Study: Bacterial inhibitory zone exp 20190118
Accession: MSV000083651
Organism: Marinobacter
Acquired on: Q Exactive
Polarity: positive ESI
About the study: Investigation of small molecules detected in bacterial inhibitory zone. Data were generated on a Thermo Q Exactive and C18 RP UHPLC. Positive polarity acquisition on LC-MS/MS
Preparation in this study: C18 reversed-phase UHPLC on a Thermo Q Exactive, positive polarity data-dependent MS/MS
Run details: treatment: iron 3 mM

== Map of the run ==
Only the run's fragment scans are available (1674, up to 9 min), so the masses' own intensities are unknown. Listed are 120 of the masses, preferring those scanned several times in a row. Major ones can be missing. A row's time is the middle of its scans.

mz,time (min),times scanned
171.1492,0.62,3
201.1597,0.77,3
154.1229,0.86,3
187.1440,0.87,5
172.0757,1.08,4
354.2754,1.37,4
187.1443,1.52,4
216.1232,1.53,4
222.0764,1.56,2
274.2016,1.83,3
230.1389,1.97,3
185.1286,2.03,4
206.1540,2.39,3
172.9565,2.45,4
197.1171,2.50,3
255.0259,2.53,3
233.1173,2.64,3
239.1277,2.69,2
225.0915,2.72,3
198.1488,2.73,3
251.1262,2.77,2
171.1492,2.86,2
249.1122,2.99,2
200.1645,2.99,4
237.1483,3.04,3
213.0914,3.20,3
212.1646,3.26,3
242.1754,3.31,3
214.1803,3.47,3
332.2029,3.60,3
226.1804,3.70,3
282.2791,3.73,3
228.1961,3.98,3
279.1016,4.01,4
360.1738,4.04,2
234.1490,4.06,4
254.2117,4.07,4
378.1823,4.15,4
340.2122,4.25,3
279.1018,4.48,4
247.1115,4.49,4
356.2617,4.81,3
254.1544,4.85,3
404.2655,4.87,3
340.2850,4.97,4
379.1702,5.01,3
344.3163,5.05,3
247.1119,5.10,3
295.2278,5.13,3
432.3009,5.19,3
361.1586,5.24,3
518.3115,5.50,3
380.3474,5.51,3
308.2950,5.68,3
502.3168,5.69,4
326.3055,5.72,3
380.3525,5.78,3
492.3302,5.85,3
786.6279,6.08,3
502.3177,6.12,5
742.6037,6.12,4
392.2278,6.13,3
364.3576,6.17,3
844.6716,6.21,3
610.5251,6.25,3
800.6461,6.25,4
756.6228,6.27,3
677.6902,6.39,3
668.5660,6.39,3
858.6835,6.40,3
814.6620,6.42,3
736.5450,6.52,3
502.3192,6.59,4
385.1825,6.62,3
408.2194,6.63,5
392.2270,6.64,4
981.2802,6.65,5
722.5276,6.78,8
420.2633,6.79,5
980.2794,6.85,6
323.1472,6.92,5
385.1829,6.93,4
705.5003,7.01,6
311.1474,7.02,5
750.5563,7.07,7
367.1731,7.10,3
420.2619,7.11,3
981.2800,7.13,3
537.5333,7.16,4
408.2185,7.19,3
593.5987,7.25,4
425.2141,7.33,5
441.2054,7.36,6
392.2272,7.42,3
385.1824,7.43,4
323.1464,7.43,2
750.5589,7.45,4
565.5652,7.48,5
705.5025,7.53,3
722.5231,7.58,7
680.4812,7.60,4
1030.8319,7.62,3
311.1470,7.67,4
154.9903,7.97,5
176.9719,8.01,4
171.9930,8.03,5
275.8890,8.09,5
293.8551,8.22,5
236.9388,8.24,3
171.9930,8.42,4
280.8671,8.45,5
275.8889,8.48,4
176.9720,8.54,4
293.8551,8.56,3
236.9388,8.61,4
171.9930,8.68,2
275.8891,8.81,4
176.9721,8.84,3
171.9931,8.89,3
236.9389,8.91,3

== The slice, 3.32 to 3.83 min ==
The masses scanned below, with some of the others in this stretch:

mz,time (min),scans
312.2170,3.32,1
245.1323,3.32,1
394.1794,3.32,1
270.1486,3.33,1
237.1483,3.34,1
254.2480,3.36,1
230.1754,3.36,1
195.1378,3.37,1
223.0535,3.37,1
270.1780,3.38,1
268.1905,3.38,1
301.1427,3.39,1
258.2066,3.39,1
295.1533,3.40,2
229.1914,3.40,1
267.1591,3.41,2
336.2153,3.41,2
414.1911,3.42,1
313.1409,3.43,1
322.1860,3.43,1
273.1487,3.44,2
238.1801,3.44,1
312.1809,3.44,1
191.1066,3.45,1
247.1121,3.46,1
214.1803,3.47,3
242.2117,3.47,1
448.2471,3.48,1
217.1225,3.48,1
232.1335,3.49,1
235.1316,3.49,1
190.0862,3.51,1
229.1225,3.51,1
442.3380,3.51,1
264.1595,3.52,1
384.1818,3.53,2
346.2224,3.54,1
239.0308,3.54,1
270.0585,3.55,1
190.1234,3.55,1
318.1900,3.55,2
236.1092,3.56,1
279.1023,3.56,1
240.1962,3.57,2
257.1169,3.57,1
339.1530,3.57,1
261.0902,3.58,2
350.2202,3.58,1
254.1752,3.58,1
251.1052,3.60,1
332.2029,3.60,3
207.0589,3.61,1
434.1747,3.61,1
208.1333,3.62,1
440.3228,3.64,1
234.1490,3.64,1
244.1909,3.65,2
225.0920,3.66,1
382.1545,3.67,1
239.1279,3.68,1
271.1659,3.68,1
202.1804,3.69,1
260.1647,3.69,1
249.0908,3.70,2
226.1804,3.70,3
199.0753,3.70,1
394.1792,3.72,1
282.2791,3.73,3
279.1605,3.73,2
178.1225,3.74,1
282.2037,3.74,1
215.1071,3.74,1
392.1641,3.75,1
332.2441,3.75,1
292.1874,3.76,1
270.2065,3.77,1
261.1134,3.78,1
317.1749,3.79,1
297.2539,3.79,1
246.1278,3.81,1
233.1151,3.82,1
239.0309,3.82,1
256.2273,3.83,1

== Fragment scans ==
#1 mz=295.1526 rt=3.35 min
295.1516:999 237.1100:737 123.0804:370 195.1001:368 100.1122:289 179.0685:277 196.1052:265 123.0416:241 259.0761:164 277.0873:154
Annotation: Fragments with one fitting formula: 100.1122 C6H14N+.

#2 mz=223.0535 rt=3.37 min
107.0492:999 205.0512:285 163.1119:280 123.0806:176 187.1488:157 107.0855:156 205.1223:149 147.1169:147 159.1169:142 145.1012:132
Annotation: Candidate ion formulas, none certain: C10H11N2O2S+ 0.28. Fragments with one fitting formula: 107.0855 C8H11+.

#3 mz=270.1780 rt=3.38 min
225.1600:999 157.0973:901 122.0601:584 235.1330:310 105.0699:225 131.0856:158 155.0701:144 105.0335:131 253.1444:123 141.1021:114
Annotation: Not annotated.

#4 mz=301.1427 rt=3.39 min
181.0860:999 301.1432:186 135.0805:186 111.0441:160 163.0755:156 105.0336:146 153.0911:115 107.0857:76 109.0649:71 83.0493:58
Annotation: Tentative composition C18H21O4+.
Annotated peaks: 301.1432 = C18H21O4+ (precursor); 181.0860 = C10H13O3+; 163.0755 = C10H11O2+; 153.0911 = C9H13O2+; 135.0805 = C9H11O+; 111.0441 = C6H7O2+; 109.0649 = C7H9O+; 107.0857 = C8H11+; 105.0336 = C7H5O+; 83.0493 = C5H7O+

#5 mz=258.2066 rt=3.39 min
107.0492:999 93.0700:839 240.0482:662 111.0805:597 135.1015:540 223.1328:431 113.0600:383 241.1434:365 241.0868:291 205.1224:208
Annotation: Tentative composition C14H28NO3+.
Annotated peaks: 135.1015 = C6H15O3+; 113.0600 = C6H9O2+; 111.0805 = C7H11O+; 107.0492 = C7H7O+; 93.0700 = C7H9+

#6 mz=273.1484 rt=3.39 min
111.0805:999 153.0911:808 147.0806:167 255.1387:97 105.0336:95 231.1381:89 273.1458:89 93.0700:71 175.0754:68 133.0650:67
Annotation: Ion formula C17H21O3+; adduct and structure open. Likely class: Organooxygen compounds.
Annotated peaks: 273.1458 = C17H21O3+ (precursor); 255.1387 = C17H19O2+ loss of H2O; 231.1381 = C15H19O2+ loss of C2H2O; 175.0754 = C11H11O2+ loss of C6H10O; 153.0911 = C9H13O2+; 147.0806 = C10H11O+; 133.0650 = C9H9O+; 111.0805 = C7H11O+; 105.0336 = C7H5O+; 93.0700 = C7H9+

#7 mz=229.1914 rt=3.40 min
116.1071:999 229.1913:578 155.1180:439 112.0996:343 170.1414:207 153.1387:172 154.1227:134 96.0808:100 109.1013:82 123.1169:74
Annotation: Ion formula C12H25N2O2+; adduct and structure open.
Annotated peaks: 229.1913 = C12H25N2O2+ (precursor); 155.1180 = C8H15N2O+ loss of C4H10O; 154.1227 = C9H16NO+ loss of C3H9NO; 153.1387 = C9H17N2+ loss of C3H8O2; 123.1169 = C9H15+; 116.1071 = C6H14NO+; 109.1013 = C8H13+; 96.0808 = C6H10N+

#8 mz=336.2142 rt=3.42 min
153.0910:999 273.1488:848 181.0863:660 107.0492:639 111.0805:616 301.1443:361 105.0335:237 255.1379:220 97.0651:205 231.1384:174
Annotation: Tentative composition C19H30NO4+.
Annotated peaks: 273.1488 = C17H21O3+; 255.1379 = C17H19O2+; 231.1384 = C15H19O2+; 181.0863 = C10H13O3+; 153.0910 = C9H13O2+; 111.0805 = C7H11O+; 107.0492 = C7H7O+; 105.0335 = C7H5O+; 97.0651 = C6H9O+

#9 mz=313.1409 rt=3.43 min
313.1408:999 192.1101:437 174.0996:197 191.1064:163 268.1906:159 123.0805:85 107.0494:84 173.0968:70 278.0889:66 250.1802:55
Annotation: Tentative composition C17H22NaO4+.

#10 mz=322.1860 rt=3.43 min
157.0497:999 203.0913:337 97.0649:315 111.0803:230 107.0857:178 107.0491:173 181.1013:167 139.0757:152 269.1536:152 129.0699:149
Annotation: Likely formula C14H24O7 ([M+NH4]+, ion C14H28NO7+). A better scan would help confirm this.
Annotated peaks: 203.0913 = C9H15O5+; 157.0497 = C7H9O4+; 139.0757 = C8H11O2+; 129.0699 = C10H9+; 111.0803 = C7H11O+; 107.0857 = C8H11+; 107.0491 = C7H7O+; 97.0649 = C6H9O+

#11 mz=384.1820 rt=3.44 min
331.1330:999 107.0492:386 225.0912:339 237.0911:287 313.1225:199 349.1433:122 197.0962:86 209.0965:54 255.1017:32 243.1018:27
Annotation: [M+NH4]+ of C22H22O5; a weak lead is 2,6-bis[[2-hydroxy-3-(hydroxymethyl)phenyl]methyl]phenol, OCc1cccc(Cc2cccc(Cc3cccc(CO)c3O)c2O)c1O or something close to it.
Structure candidates for C22H22O5 [M+NH4]+, most likely first: 2,6-bis[[2-hydroxy-3-(hydroxymethyl)phenyl]methyl]phenol, OCc1cccc(Cc2cccc(Cc3cccc(CO)c3O)c2O)c1O (0.41); 2,4-bis[[4-hydroxy-3-(hydroxymethyl)phenyl]methyl]phenol, OCc1cc(Cc2ccc(O)c(Cc3ccc(O)c(CO)c3)c2)ccc1O (0.09); something else (0.50)
Annotated peaks: 349.1433 = C22H21O4+ loss of H2O + NH3; 331.1330 = C22H19O3+ loss of 2 H2O + NH3; 313.1225 = C22H17O2+; 237.0911 = C16H13O2+; 225.0912 = C15H13O2+; 209.0965 = C15H13O+; 197.0962 = C14H13O+; 107.0492 = C7H7O+

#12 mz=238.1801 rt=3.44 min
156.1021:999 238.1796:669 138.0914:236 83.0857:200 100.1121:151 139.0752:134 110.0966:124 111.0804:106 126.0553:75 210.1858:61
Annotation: Ion formula C14H24NO2+; adduct and structure open.
Annotated peaks: 238.1796 = C14H24NO2+ (precursor); 210.1858 = C13H24NO+ loss of CO; 156.1021 = C8H14NO2+ loss of C6H10; 139.0752 = C8H11O2+ loss of C6H13N; 138.0914 = C8H12NO+; 126.0553 = C6H8NO2+; 111.0804 = C7H11O+; 110.0966 = C7H12N+; 100.1121 = C6H14N+; 83.0857 = C6H11+

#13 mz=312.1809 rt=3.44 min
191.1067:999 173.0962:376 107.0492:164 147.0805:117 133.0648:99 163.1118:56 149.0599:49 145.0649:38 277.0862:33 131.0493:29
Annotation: Likely formula C16H22O5 ([M+NH4]+, ion C16H26NO5+).
Annotated peaks: 191.1067 = C12H15O2+; 163.1118 = C11H15O+; 149.0599 = C9H9O2+; 147.0805 = C10H11O+; 133.0648 = C9H9O+; 107.0492 = C7H7O+

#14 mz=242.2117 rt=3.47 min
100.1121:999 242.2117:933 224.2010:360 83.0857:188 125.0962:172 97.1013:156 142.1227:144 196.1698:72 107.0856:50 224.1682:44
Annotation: Likely formula C14H27NO2 ([M+H]+, ion C14H28NO2+).
Structure candidates for C14H27NO2 [M+H]+, most likely first: O=C(CCCCCCCO)NC1CCCCC1 (in silico) (0.15); something else (0.85)
Annotated peaks: 242.2117 = C14H28NO2+ (precursor); 224.2010 = C14H26NO+ loss of H2O; 196.1698 = C12H22NO+ loss of C2H6O; 142.1227 = C8H16NO+; 125.0962 = C8H13O+; 107.0856 = C8H11+; 100.1121 = C6H14N+; 97.1013 = C7H13+; 83.0857 = C6H11+

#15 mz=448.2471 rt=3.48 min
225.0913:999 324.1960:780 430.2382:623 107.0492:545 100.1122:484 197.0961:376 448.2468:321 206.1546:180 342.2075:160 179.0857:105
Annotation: Tentative composition C28H34NO4+.
Annotated peaks: 448.2468 = C28H34NO4+ (precursor); 430.2382 = C28H32NO3+ loss of H2O; 342.2075 = C21H28NO3+; 324.1960 = C21H26NO2+; 225.0913 = C15H13O2+; 206.1546 = C13H20NO+; 197.0961 = C14H13O+; 179.0857 = C14H11+; 107.0492 = C7H7O+; 100.1122 = C6H14N+

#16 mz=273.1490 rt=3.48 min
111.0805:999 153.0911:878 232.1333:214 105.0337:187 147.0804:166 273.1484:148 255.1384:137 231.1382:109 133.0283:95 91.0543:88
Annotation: Ion formula C17H21O3+; adduct and structure open. Likely class: Organooxygen compounds.
Annotated peaks: 273.1484 = C17H21O3+ (precursor); 255.1384 = C17H19O2+ loss of H2O; 231.1382 = C15H19O2+ loss of C2H2O; 153.0911 = C9H13O2+; 147.0804 = C10H11O+; 133.0283 = C8H5O2+; 111.0805 = C7H11O+; 105.0337 = C7H5O+; 91.0543 = C7H7+

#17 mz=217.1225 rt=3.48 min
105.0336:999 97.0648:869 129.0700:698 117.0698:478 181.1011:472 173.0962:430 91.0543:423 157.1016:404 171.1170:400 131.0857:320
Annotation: Ion formula C14H17O2+; adduct and structure open.
Annotated peaks: 181.1011 = C14H13+ loss of 2 H2O; 173.0962 = C12H13O+ loss of C2H4O; 171.1170 = C13H15+ loss of CH2O2; 157.1016 = C12H13+ loss of C2H4O2; 131.0857 = C10H11+ loss of C4H6O2; 129.0700 = C10H9+ loss of C4H8O2; 117.0698 = C9H9+; 105.0336 = C7H5O+; 97.0648 = C6H9O+; 91.0543 = C7H7+

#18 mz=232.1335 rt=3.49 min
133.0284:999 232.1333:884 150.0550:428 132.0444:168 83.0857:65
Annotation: Likely formula C14H17NO2 ([M+H]+, ion C14H18NO2+).
Structure candidates for C14H17NO2 [M+H]+, most likely first: 3-(cyclohexylamino)-3H-2-benzofuran-1-one, O=C1OC(NC2CCCCC2)c2ccccc21 (0.31); 2-cyclohexyl-3-hydroxy-3H-isoindol-1-one, O=C1c2ccccc2C(O)N1C1CCCCC1 (0.03); something else (0.66)
Annotated peaks: 232.1333 = C14H18NO2+ (precursor); 150.0550 = C8H8NO2+ loss of C6H10; 133.0284 = C8H5O2+ loss of C6H13N; 132.0444 = C8H6NO+; 83.0857 = C6H11+

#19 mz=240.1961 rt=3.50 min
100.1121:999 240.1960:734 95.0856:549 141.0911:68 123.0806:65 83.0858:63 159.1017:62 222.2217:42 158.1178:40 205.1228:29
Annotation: Tentative composition C14H26NO2+.
Annotated peaks: 240.1960 = C14H26NO2+ (precursor); 141.0911 = C8H13O2+ loss of C6H13N; 100.1121 = C6H14N+; 95.0856 = C7H11+; 83.0858 = C6H11+

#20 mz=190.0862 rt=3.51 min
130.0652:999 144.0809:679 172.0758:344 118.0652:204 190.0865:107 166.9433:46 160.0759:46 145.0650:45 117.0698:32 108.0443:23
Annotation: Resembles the [M+H]+ spectrum of Indolelactic acid (O=C(O)C(O)Cc1c[nH]c2ccccc12, m/z 206.0812); the precursor differs by -O. So [M+H]+ of C11H11NO2. The link is tentative.
Annotated peaks: 190.0865 = C11H12NO2+ (precursor); 172.0758 = C11H10NO+ loss of H2O; 160.0759 = C10H10NO+ loss of CH2O; 144.0809 = C10H10N+ loss of CH2O2; 130.0652 = C9H8N+ loss of C2H4O2; 118.0652 = C8H8N+ loss of C3H4O2; 117.0698 = C9H9+ loss of C2H3NO2

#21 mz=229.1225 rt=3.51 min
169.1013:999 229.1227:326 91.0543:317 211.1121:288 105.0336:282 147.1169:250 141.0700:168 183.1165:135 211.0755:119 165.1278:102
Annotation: Ion formula C15H17O2+; adduct and structure open.
Annotated peaks: 229.1227 = C15H17O2+ (precursor); 211.1121 = C15H15O+ loss of H2O; 183.1165 = C14H15+ loss of CH2O2; 169.1013 = C13H13+ loss of C2H4O2; 147.1169 = C11H15+ loss of C4H2O2; 141.0700 = C11H9+ loss of C4H8O2; 105.0336 = C7H5O+; 91.0543 = C7H7+

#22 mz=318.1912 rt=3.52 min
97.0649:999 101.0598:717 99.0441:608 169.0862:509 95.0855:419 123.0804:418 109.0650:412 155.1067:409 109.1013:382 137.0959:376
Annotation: Likely formula C15H24O6 ([M+NH4]+, ion C15H28NO6+).
Annotated peaks: 169.0862 = C9H13O3+; 155.1067 = C9H15O2+; 137.0959 = C9H13O+; 109.1013 = C8H13+; 109.0650 = C7H9O+; 101.0598 = C5H9O2+; 99.0441 = C5H7O2+; 97.0649 = C6H9O+; 95.0855 = C7H11+

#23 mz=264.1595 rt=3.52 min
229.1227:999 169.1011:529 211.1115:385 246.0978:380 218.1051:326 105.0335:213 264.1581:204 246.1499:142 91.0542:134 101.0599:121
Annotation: Ion formula C15H22NO3+; adduct and structure open.
Annotated peaks: 264.1581 = C15H22NO3+ (precursor); 246.1499 = C15H20NO2+ loss of H2O; 229.1227 = C15H17O2+ loss of H2O + NH3; 211.1115 = C15H15O+ loss of 2 H2O + NH3; 169.1011 = C13H13+; 105.0335 = C7H5O+; 101.0599 = C5H9O2+; 91.0542 = C7H7+

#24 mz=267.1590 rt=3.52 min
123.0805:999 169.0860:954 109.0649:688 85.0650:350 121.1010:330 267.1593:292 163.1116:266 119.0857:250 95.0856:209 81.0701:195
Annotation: Ion formula C15H23O4+; adduct and structure open.
Annotated peaks: 267.1593 = C15H23O4+ (precursor); 169.0860 = C9H13O3+ loss of C6H10O; 163.1116 = C11H15O+; 121.1010 = C9H13+; 119.0857 = C9H11+; 109.0649 = C7H9O+; 95.0856 = C7H11+; 85.0650 = C5H9O+; 81.0701 = C6H9+

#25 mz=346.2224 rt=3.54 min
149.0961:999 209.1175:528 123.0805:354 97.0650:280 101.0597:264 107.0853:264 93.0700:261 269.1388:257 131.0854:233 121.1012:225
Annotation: Likely formula C17H28O6 ([M+NH4]+, ion C17H32NO6+). Another ion of the same compound would help confirm this.
Annotated peaks: 269.1388 = C14H21O5+; 149.0961 = C10H13O+; 131.0854 = C10H11+; 121.1012 = C9H13+; 107.0853 = C8H11+; 101.0597 = C5H9O2+; 97.0650 = C6H9O+; 93.0700 = C7H9+

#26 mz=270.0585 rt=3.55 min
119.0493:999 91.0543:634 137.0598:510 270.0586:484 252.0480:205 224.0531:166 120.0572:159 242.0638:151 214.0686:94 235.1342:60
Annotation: Likely formula C15H11NO2S ([M+H]+, ion C15H12NO2S+).
Structure candidates for C15H11NO2S [M+H]+, most likely first: O=C(COc1nc2ccccc2s1)c1ccccc1 (in silico) (0.09); 3-phenacyl-1,3-benzothiazol-2-one, O=C(Cn1c(=O)sc2ccccc21)c1ccccc1 (0.05); something else (0.86)
Annotated peaks: 270.0586 = C15H12NO2S+ (precursor); 252.0480 = C15H10NOS+ loss of H2O; 242.0638 = C14H12NOS+ loss of CO; 224.0531 = C14H10NS+ loss of CH2O2; 214.0686 = C13H12NS+ loss of C2O2; 120.0572 = C8H8O+•; 119.0493 = C8H7O+; 91.0543 = C7H7+

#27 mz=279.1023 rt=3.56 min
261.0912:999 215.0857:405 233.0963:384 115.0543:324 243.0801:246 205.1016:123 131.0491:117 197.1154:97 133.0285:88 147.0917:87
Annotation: Ion formula C18H15O3+; adduct and structure open.
Annotated peaks: 261.0912 = C18H13O2+ loss of H2O; 243.0801 = C18H11O+ loss of 2 H2O; 233.0963 = C17H13O+ loss of CH2O2; 215.0857 = C17H11+ loss of CH2O2 + H2O; 205.1016 = C16H13+ loss of C2H2O3; 133.0285 = C8H5O2+; 131.0491 = C9H7O+; 115.0543 = C9H7+

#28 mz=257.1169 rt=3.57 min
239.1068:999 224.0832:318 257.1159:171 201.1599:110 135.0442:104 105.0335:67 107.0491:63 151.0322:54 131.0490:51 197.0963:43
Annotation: Tentative composition C16H17O3+.
Annotated peaks: 257.1159 = C16H17O3+ (precursor); 239.1068 = C16H15O2+ loss of H2O; 224.0832 = C15H12O2+•; 197.0963 = C14H13O+ loss of C2H4O2; 135.0442 = C8H7O2+; 131.0490 = C9H7O+; 107.0491 = C7H7O+; 105.0335 = C7H5O+

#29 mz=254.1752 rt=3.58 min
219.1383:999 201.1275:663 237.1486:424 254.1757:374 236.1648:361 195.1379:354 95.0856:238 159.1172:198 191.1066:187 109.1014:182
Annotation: Ion formula C14H24NO3+; adduct and structure open.
Annotated peaks: 254.1757 = C14H24NO3+ (precursor); 237.1486 = C14H21O3+ loss of NH3; 236.1648 = C14H22NO2+ loss of H2O; 219.1383 = C14H19O2+ loss of H2O + NH3; 201.1275 = C14H17O+ loss of 2 H2O + NH3; 195.1379 = C12H19O2+ loss of C2H5NO; 191.1066 = C12H15O2+; 159.1172 = C12H15+; 109.1014 = C8H13+; 95.0856 = C7H11+

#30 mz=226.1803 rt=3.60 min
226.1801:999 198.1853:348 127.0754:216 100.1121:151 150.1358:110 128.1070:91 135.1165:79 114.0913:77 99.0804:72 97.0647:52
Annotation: Ion formula C13H24NO2+; adduct and structure open.
Annotated peaks: 226.1801 = C13H24NO2+ (precursor); 198.1853 = C12H24NO+ loss of CO; 135.1165 = C10H15+ loss of C3H9NO2; 128.1070 = C7H14NO+ loss of C6H10O; 127.0754 = C7H11O2+ loss of C6H13N; 114.0913 = C6H12NO+; 100.1121 = C6H14N+; 99.0804 = C6H11O+; 97.0647 = C6H9O+

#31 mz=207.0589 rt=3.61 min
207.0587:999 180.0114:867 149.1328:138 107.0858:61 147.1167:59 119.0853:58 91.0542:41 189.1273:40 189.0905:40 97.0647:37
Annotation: Fragments with one fitting formula: 119.0853 C9H11+, 107.0858 C8H11+.

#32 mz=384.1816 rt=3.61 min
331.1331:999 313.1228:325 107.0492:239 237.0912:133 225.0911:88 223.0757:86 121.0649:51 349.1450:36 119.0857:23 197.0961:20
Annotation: [M+NH4]+ of C22H22O5; a weak lead is 2,6-bis[[2-hydroxy-3-(hydroxymethyl)phenyl]methyl]phenol, OCc1cccc(Cc2cccc(Cc3cccc(CO)c3O)c2O)c1O or something close to it.
Structure candidates for C22H22O5 [M+NH4]+, most likely first: 2,6-bis[[2-hydroxy-3-(hydroxymethyl)phenyl]methyl]phenol, OCc1cccc(Cc2cccc(Cc3cccc(CO)c3O)c2O)c1O (0.41); 2,4-bis[[4-hydroxy-3-(hydroxymethyl)phenyl]methyl]phenol, OCc1cc(Cc2ccc(O)c(Cc3ccc(O)c(CO)c3)c2)ccc1O (0.09); something else (0.50)
Annotated peaks: 331.1331 = C22H19O3+ loss of 2 H2O + NH3; 313.1228 = C22H17O2+; 237.0912 = C16H13O2+; 225.0911 = C15H13O2+; 223.0757 = C15H11O2+; 121.0649 = C8H9O+; 107.0492 = C7H7O+

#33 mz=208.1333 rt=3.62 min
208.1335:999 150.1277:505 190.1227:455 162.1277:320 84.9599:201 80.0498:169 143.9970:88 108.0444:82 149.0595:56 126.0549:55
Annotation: Ion formula C12H18NO2+; adduct and structure open.
Annotated peaks: 208.1335 = C12H18NO2+ (precursor); 190.1227 = C12H16NO+ loss of H2O; 162.1277 = C11H16N+ loss of CH2O2; 150.1277 = C10H16N+ loss of C2H2O2; 149.0595 = C9H9O2+ loss of C3H9N; 126.0549 = C6H8NO2+ loss of C6H10; 108.0444 = C6H6NO+; 80.0498 = C5H6N+

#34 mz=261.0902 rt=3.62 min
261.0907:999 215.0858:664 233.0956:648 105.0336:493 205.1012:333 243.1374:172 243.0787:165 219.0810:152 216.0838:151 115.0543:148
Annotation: Tentative composition C18H13O2+.
Annotated peaks: 261.0907 = C18H13O2+ (precursor); 233.0956 = C17H13O+ loss of CO; 219.0810 = C16H11O+ loss of C2H2O; 215.0858 = C17H11+ loss of CH2O2; 205.1012 = C16H13+ loss of C2O2; 115.0543 = C9H7+; 105.0336 = C7H5O+

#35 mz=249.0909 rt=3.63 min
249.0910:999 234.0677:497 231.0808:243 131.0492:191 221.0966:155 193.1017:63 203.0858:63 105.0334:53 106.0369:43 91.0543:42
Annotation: Ion formula C17H13O2+; adduct and structure open.
Annotated peaks: 249.0910 = C17H13O2+ (precursor); 234.0677 = C16H10O2+•; 231.0808 = C17H11O+ loss of H2O; 221.0966 = C16H13O+ loss of CO; 203.0858 = C16H11+ loss of CH2O2; 193.1017 = C15H13+ loss of C2O2; 131.0492 = C9H7O+; 105.0334 = C7H5O+; 91.0543 = C7H7+

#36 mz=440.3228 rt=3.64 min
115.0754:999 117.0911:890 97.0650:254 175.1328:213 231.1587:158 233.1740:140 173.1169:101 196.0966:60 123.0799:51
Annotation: Likely formula C21H42O8 ([M+NH4]+, ion C21H46NO8+). Likely class: Organooxygen compounds.
Structure candidates for C21H42O8 [M+NH4]+, most likely first: CC(O)COC(C)COC(C)COC(C)COC(C)COC(C)COCC1CO1 (in silico) (0.13); something else (0.87)
Annotated peaks: 233.1740 = C12H25O4+; 231.1587 = C12H23O4+; 196.0966 = C10H14NO3+; 175.1328 = C9H19O3+; 173.1169 = C9H17O3+; 117.0911 = C6H13O2+; 115.0754 = C6H11O2+; 97.0650 = C6H9O+

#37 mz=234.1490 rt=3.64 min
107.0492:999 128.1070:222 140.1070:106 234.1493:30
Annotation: Ion formula C14H20NO2+; adduct and structure open.
Annotated peaks: 234.1493 = C14H20NO2+ (precursor); 140.1070 = C8H14NO+ loss of C6H6O; 128.1070 = C7H14NO+; 107.0492 = C7H7O+

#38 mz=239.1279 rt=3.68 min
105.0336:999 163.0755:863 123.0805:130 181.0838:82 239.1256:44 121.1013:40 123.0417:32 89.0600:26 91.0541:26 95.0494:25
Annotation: Likely formula C13H18O4 ([M+H]+, ion C13H19O4+). Likely class: Benzene and substituted derivatives.
Annotated peaks: 239.1256 = C13H19O4+ (precursor); 163.0755 = C10H11O2+ loss of C3H8O2; 121.1013 = C9H13+; 105.0336 = C7H5O+

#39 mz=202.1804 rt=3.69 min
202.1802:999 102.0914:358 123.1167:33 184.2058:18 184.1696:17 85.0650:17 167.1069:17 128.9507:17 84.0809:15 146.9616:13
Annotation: Putatively 4-Hydroxy-1-(2-hydroxyethyl)-2,2,6,6-tetramethylpiperidine (C11H23NO2, [M+H]+): CC1(C)CC(O)CC(C)(C)N1CCO.
Annotated peaks: 202.1802 = C11H24NO2+ (precursor); 123.1167 = C9H15+; 102.0914 = C5H12NO+; 85.0650 = C5H9O+; 84.0809 = C5H10N+ tetrahydropyridinium (piperidine type)

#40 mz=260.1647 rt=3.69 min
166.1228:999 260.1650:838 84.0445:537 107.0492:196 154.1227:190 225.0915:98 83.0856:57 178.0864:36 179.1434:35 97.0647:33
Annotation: Ion formula C16H22NO2+; adduct and structure open.
Annotated peaks: 260.1650 = C16H22NO2+ (precursor); 166.1228 = C10H16NO+ loss of C6H6O; 154.1227 = C9H16NO+; 107.0492 = C7H7O+; 84.0445 = C4H6NO+; 83.0856 = C6H11+

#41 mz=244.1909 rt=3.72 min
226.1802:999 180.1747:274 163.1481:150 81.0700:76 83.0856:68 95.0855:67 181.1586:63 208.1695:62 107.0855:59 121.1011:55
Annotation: Likely formula C13H25NO3 ([M+H]+, ion C13H26NO3+). Likely class: Fatty Acyls.
Structure candidates for C13H25NO3 [M+H]+, most likely first: 13-amino-13-oxotridecanoic acid, NC(=O)CCCCCCCCCCCC(=O)O (in silico) (0.21); something else (0.79)
Annotated peaks: 226.1802 = C13H24NO2+ loss of H2O; 208.1695 = C13H22NO+ loss of 2 H2O; 181.1586 = C12H21O+ loss of CH5NO2; 180.1747 = C12H22N+ loss of CH2O2 + H2O; 163.1481 = C12H19+; 121.1011 = C9H13+; 107.0855 = C8H11+; 95.0855 = C7H11+; 83.0856 = C6H11+; 81.0700 = C6H9+

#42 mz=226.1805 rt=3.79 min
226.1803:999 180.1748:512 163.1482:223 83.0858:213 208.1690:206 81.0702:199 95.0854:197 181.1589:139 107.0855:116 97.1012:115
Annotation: Comes out with scan 41, and the two masses fit one molecule, C13H25NO3, as [M+H]+ there and [M+H-H2O]+ here. The ion is then C13H24NO2+.
Annotated peaks: 226.1803 = C13H24NO2+ (precursor); 208.1690 = C13H22NO+ loss of H2O; 181.1589 = C12H21O+ loss of CH3NO; 180.1748 = C12H22N+ loss of CH2O2; 163.1482 = C12H19+ loss of CH5NO2; 107.0855 = C8H11+; 97.1012 = C7H13+; 95.0854 = C7H11+; 83.0858 = C6H11+; 81.0702 = C6H9+

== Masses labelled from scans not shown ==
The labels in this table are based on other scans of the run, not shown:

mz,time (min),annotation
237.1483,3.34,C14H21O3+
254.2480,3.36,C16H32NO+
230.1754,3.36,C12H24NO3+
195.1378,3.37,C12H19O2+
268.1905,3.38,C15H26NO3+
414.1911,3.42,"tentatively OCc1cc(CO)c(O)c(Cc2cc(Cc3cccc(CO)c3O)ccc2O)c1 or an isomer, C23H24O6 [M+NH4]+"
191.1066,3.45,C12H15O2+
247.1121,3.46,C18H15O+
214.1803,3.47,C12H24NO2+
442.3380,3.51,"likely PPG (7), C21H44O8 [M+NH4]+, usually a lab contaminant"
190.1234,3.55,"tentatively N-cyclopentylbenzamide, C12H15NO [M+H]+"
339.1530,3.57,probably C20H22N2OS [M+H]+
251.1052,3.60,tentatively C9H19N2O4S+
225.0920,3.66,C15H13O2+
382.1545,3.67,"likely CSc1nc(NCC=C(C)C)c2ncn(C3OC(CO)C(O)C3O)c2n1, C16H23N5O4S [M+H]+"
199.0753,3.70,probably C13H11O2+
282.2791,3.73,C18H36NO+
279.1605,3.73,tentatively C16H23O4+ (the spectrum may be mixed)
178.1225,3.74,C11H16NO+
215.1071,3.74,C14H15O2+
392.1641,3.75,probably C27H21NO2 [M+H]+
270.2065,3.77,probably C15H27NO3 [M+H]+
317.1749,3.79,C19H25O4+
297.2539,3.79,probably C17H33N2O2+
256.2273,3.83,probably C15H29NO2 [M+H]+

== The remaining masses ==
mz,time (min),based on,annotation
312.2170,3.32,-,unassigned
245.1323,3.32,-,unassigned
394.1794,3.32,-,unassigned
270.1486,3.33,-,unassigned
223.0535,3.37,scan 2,unassigned
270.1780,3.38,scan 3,unassigned
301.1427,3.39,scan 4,tentatively C18H21O4+
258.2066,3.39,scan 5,tentatively C14H28NO3+
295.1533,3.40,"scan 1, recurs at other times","unassigned (perhaps background, or a peak's tail)"
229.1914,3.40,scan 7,C12H25N2O2+
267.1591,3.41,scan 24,C15H23O4+
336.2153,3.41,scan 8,tentatively C19H30NO4+
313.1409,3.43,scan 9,tentatively C17H22NaO4+
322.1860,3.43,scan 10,probably C14H24O7 [M+NH4]+
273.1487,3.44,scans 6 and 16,C17H21O3+
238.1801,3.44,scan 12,C14H24NO2+
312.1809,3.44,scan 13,probably C16H22O5 [M+NH4]+
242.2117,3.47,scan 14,probably C14H27NO2 [M+H]+
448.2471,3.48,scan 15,tentatively C28H34NO4+
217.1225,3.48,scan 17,C14H17O2+
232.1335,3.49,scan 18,probably C14H17NO2 [M+H]+
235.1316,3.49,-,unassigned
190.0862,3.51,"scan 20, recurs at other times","probably C11H11NO2 [M+H]+ (perhaps background, or a peak's tail)"
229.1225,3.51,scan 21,C15H17O2+
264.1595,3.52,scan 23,C15H22NO3+
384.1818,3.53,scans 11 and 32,"tentatively 2,6-bis[[2-hydroxy-3-(hydroxymethyl)phenyl]methyl]phenol or an isomer, C22H22O5 [M+NH4]+"
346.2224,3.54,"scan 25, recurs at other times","probably C17H28O6 [M+NH4]+ (perhaps background, or a peak's tail)"
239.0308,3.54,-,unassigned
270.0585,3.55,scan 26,probably C15H11NO2S [M+H]+
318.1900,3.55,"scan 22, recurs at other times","probably C15H24O6 [M+NH4]+ (perhaps background, or a peak's tail)"
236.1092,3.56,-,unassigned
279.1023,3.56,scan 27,C18H15O3+
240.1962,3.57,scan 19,tentatively C14H26NO2+
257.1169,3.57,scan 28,tentatively C16H17O3+
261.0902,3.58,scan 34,tentatively C18H13O2+
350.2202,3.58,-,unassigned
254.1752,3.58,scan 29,C14H24NO3+
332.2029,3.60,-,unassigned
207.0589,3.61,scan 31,unassigned
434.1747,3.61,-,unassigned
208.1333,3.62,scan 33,C12H18NO2+
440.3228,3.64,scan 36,probably C21H42O8 [M+NH4]+
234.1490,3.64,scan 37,C14H20NO2+
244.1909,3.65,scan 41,probably C13H25NO3 [M+H]+
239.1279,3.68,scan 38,probably C13H18O4 [M+H]+
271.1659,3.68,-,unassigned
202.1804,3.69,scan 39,"putatively 4-Hydroxy-1-(2-hydroxyethyl)-2,2,6,6-tetramethylpiperidine, C11H23NO2 [M+H]+, usually a lab contaminant"
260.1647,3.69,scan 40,C16H22NO2+
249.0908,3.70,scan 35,C17H13O2+
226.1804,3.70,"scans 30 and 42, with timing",probably [M+H-H2O]+ of the molecule that gives 244.1909 (C13H25NO3)
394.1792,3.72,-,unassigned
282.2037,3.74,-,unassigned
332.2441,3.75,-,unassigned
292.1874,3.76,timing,probably [M+Na]+ of the molecule that gives 270.2065 (C15H27NO3)
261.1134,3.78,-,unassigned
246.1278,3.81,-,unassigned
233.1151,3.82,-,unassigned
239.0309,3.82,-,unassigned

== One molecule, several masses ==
- At 3.65 min, 2 masses probably come from one molecule, C13H25NO3: 244.1909 [M+H]+ and 226.1804 [M+H-H2O]+.
- At 3.77 min, 2 masses probably come from one molecule, C15H27NO3: 270.2065 [M+H]+ and 292.1874 [M+Na]+.